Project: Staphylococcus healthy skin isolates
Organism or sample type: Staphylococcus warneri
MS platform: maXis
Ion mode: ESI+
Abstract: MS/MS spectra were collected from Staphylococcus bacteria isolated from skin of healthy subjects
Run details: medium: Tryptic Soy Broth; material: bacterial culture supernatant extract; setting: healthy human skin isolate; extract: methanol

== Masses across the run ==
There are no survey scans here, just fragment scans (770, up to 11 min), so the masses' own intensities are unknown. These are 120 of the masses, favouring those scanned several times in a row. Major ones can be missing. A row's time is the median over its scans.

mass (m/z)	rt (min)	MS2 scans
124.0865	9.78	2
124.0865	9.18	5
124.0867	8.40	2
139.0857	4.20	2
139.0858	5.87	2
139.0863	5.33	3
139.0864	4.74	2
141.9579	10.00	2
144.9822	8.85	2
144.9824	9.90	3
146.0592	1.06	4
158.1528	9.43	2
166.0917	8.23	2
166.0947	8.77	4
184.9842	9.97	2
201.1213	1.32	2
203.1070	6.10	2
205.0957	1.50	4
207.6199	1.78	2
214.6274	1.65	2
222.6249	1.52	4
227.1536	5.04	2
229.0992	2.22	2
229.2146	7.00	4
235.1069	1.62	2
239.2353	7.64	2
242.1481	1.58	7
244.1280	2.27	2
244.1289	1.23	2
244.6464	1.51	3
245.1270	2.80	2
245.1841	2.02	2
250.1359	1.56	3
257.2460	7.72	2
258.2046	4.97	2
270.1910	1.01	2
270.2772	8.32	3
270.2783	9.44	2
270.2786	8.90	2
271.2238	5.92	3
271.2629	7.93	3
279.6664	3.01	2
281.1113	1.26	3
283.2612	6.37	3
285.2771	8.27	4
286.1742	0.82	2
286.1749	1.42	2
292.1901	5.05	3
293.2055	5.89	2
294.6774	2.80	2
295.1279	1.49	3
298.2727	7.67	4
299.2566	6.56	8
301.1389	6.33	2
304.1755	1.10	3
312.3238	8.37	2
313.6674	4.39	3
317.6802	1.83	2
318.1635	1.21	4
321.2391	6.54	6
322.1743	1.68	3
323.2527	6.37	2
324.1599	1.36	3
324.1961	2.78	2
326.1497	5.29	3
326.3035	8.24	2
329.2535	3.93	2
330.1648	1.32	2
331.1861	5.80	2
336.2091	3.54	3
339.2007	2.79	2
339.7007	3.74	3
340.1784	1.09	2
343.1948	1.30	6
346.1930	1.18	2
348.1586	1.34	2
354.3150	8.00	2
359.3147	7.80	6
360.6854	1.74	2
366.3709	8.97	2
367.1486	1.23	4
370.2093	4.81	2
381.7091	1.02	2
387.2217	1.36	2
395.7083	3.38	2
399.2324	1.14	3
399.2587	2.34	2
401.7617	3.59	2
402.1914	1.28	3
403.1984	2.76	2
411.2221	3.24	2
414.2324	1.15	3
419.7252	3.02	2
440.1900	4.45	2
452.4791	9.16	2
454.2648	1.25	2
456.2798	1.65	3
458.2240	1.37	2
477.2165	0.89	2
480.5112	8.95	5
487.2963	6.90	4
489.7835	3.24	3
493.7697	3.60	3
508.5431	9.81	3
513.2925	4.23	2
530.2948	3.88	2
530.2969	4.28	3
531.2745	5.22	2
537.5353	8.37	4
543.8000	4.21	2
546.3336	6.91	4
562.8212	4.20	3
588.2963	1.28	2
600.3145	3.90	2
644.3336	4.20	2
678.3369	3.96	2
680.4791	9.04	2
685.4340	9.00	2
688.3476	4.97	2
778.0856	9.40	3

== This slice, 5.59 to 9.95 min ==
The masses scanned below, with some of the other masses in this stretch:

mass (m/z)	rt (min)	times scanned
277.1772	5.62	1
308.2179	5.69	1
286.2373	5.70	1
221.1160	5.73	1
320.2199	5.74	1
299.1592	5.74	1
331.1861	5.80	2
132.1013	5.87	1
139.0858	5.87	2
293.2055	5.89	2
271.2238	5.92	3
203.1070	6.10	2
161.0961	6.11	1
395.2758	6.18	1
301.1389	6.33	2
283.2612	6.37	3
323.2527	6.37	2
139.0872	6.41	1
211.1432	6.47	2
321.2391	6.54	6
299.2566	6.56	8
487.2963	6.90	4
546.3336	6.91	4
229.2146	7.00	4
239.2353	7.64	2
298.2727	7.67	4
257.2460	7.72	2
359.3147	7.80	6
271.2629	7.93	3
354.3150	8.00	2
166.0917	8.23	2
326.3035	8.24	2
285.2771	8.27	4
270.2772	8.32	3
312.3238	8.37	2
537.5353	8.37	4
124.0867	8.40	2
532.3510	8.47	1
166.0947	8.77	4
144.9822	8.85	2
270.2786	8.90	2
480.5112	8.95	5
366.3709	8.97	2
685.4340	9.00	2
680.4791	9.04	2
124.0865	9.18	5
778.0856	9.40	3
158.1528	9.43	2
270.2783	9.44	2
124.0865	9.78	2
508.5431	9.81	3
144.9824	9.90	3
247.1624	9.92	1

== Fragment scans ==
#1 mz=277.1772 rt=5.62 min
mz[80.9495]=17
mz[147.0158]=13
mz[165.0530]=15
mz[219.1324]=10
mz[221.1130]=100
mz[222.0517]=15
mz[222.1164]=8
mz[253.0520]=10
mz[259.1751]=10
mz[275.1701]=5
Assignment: Best ion formula, uncertain: C17H25O3+. This scan alone may not settle the call. Much of the strong signal is not assigned to this ion.

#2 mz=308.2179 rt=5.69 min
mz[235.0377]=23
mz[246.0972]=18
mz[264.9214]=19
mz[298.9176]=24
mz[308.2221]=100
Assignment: Best ion formula, uncertain: C18H30NO3+. This scan alone may not settle the call.

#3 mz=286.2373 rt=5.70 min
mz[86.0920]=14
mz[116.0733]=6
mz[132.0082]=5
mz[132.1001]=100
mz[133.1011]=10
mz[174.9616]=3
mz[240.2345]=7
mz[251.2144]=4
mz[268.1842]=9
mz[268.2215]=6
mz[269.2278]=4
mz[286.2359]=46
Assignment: Ion C16H32NO3+, likely [M+H]+ of C16H31NO3; structure open. This scan alone may not settle the call. (p = 0.91).
Peak assignments:
  286.2359: precursor
  240.2345: C15H30NO+
  132.1001: C6H14NO2+
Chance of each structure for C16H31NO3 [M+H]+:
  2-(decanoylamino)hexanoic acid, CCCCCCCCCC(=O)NC(CCCC)C(=O)O (0.23)
  Leu-C10:0, CCCCCCCCCC(=O)NC(CC(C)C)C(=O)O (0.10)
  2-(decanoylamino)-3-methylpentanoic acid, CCCCCCCCCC(=O)NC(C(=O)O)C(C)CC (in silico) (0.03)
  not listed (0.64)

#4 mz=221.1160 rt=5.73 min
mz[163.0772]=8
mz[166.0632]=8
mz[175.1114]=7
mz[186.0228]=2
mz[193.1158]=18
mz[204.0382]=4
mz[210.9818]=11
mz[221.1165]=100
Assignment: Composition C13H17O3+; not identified further. This scan alone may not settle the call.

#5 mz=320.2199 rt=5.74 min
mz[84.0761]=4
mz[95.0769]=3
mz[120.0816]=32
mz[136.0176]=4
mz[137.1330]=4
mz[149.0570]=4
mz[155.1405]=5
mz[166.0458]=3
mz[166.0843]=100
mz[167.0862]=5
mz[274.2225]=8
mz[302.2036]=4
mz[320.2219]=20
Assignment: [M+H]+ of C19H29NO3. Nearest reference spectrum Phe-C10:0, CCCCCCCCCC(=O)NC(Cc1ccccc1)C(=O)O; the fit is partial, so an isomer is as likely.
Peak assignments:
  320.2219: precursor
  166.0843: C9H12NO2+
  137.1330: C10H17+
  120.0816: C8H10N+

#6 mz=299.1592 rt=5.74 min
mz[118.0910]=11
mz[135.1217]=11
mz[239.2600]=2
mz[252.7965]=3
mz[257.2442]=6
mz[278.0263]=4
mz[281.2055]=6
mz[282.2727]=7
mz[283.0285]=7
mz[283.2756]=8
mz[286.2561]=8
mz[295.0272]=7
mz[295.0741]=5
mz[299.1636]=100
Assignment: Best ion formula, uncertain: C17H24NaO3+. Another ion of the same compound would help confirm this.

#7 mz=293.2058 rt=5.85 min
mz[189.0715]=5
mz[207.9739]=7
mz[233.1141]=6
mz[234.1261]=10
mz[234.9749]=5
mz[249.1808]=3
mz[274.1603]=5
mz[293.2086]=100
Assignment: Best ion formula, uncertain: C16H30NaO3+. Another ion of the same compound would help confirm this.

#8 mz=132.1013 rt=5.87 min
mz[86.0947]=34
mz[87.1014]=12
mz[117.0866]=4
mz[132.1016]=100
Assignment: Ion C6H14NO2+, likely [M+H]+ of C6H13NO2; structure open. (p = 0.93). Likely class: Carboxylic acids and derivatives.
Peak assignments:
  132.1016: precursor
  86.0947: C5H12N+

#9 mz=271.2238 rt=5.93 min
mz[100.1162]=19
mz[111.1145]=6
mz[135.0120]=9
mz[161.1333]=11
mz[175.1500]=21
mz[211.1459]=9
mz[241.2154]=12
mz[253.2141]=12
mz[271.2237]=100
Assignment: Best ion formula, uncertain: C16H31O3+. This scan alone may not settle the call.

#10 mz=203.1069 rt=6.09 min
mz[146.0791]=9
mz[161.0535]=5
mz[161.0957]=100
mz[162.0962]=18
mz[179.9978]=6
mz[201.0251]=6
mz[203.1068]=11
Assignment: Ion C13H15O2+, likely [M+H-H2O]+ of C13H16O3; structure open. This scan alone may not settle the call. (p = 0.82).
Peak assignments:
  203.1068: precursor
  161.0957: C11H13O+
Chance of each structure for C13H14O2 [M+H]+:
  CC(=O)c1ccc2c(c1)C=CC(C)(C)O2 (0.17)
  octadecanoyl-[ACP], C=C(C)C1Cc2cc(C(C)=O)ccc2O1 (0.04)
  not listed (0.79)

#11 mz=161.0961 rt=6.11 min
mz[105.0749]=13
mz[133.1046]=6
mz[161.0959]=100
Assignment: Best ion formula, uncertain: C11H13O+. Possibly formed in the source.

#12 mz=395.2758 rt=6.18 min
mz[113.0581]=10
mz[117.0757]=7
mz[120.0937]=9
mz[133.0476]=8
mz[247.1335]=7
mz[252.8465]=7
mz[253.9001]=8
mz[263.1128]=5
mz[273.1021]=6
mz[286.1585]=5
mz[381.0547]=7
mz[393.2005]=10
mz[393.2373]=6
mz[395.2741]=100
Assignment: Best ion formula, uncertain: C21H40NaO5+. Another ion of the same compound would help confirm this.

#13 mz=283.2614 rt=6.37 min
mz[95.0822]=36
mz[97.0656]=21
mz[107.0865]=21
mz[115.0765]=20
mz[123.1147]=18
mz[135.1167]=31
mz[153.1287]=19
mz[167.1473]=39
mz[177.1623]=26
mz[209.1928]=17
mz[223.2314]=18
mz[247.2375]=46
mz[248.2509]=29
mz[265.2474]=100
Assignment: Composition C18H35O2+; not identified further.

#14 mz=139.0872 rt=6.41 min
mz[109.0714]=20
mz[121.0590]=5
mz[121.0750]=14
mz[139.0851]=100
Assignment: Best ion formula, uncertain: C7H11N2O+.

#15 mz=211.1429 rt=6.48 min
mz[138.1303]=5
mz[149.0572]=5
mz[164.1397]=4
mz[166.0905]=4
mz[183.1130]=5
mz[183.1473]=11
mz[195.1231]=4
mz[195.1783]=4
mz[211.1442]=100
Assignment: Best ion formula, uncertain: C11H19N2O2+.

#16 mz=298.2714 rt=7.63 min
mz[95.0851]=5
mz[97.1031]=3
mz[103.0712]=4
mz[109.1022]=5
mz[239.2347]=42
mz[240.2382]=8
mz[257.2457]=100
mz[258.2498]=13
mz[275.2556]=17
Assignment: Composition C18H36NO2+; not identified further. (p = 0.95).
Peak assignments:
  257.2457: C16H33O2+
  239.2347: C16H31O+
  109.1022: C8H13+
  95.0851: C7H11+

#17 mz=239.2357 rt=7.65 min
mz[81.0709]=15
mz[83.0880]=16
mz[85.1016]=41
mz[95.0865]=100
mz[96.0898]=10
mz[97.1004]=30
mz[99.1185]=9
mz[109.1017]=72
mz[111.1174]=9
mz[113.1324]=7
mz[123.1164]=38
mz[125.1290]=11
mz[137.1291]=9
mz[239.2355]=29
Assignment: Composition C16H31O+; not identified further. (p = 1.00). Likely class: Fatty Acyls.
Peak assignments:
  239.2355: precursor
  123.1164: C9H15+
  113.1324: C8H17+
  111.1174: C8H15+
  109.1017: C8H13+
  99.1185: C7H15+
  97.1004: C7H13+
  95.0865: C7H11+
  85.1016: C6H13+
  81.0709: C6H9+

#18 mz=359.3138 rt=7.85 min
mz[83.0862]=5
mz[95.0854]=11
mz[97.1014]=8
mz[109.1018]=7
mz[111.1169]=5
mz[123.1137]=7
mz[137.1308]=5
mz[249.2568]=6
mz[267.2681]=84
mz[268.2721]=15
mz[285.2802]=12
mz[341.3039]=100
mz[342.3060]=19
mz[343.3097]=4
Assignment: Composition C21H43O4+; not identified further. (p = 1.00). Likely class: Glycerolipids.
Peak assignments:
  341.3039: C21H41O3+
  285.2802: C18H37O2+
  267.2681: C18H35O+
  249.2568: C18H33+
  137.1308: C10H17+
  111.1169: C8H15+
  109.1018: C8H13+
  97.1014: C7H13+
  95.0854: C7H11+
  83.0862: C6H11+

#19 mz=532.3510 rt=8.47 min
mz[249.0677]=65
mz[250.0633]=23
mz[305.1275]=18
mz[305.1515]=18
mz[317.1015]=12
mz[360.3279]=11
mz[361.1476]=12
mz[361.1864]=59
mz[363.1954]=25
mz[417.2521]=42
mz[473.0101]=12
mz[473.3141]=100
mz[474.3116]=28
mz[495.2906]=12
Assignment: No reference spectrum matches. Formula candidates: C33H46N3O3+ 0.08.

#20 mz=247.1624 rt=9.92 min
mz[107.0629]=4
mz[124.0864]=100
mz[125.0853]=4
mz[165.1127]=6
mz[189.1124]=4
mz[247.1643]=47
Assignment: The ion at 124.0864 would be the monomer if this is a proton-bound dimer. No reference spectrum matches. Formula candidates: C11H23N2O4+ 0.18.

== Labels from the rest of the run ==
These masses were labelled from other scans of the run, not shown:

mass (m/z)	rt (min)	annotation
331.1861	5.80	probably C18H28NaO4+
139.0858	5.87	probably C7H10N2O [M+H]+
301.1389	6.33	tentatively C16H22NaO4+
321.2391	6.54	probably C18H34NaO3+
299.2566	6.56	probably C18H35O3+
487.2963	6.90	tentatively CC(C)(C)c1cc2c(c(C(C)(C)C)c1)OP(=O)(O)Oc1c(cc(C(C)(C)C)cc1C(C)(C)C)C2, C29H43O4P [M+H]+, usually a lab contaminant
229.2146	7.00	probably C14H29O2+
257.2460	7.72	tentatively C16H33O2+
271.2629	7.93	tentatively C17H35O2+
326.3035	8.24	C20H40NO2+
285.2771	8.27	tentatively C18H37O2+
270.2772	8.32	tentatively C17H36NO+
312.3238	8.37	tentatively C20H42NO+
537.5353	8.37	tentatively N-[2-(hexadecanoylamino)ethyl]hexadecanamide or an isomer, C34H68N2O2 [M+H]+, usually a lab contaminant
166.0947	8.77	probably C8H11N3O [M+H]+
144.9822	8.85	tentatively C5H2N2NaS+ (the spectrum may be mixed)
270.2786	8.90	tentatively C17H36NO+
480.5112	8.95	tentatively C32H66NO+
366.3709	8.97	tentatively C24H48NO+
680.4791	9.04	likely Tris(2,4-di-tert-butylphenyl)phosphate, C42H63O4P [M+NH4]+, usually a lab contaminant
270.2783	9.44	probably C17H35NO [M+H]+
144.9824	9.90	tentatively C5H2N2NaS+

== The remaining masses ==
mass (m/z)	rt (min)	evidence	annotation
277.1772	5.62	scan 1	tentatively C17H25O3+ (the spectrum may be mixed)
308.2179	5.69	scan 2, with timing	tentatively C18H30NO3+, though it may just be [M+Na]+ of the molecule that gives 286.2373 (C16H31NO3)
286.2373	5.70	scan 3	probably C16H31NO3 [M+H]+
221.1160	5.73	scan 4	probably C13H17O3+
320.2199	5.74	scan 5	tentatively Phe-C10:0 or an isomer, C19H29NO3 [M+H]+
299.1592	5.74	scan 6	tentatively C17H24NaO3+
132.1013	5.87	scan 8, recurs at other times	probably C6H13NO2 [M+H]+ (perhaps background, or a peak's tail)
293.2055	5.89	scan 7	tentatively C16H30NaO3+
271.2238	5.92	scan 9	tentatively C16H31O3+
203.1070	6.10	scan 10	probably C13H16O3 [M+H-H2O]+
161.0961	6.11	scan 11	tentatively C11H13O+
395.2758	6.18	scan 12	tentatively C21H40NaO5+
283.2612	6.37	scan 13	probably C18H35O2+
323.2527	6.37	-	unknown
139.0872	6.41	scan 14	tentatively C7H11N2O+
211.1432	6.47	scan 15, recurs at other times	tentatively C11H19N2O2+ (perhaps background, or a peak's tail)
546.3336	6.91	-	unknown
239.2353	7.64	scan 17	C16H31O+
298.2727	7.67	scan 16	C18H36NO2+
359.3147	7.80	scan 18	C21H43O4+
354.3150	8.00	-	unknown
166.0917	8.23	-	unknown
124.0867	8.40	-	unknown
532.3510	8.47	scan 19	unknown
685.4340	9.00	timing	probably [M+Na]+ of the molecule that gives 680.4791 (likely Tris(2,4-di-tert-butylphenyl)phosphate), usually a lab contaminant
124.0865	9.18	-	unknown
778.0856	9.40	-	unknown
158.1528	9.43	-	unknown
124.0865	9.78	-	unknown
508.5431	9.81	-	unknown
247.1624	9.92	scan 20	unknown

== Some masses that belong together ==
- At 9.04 min, 2 masses probably come from one molecule, likely Tris(2,4-di-tert-butylphenyl)phosphate (C42H63O4P), usually a lab contaminant: 680.4791 [M+NH4]+ and 685.4340 [M+Na]+.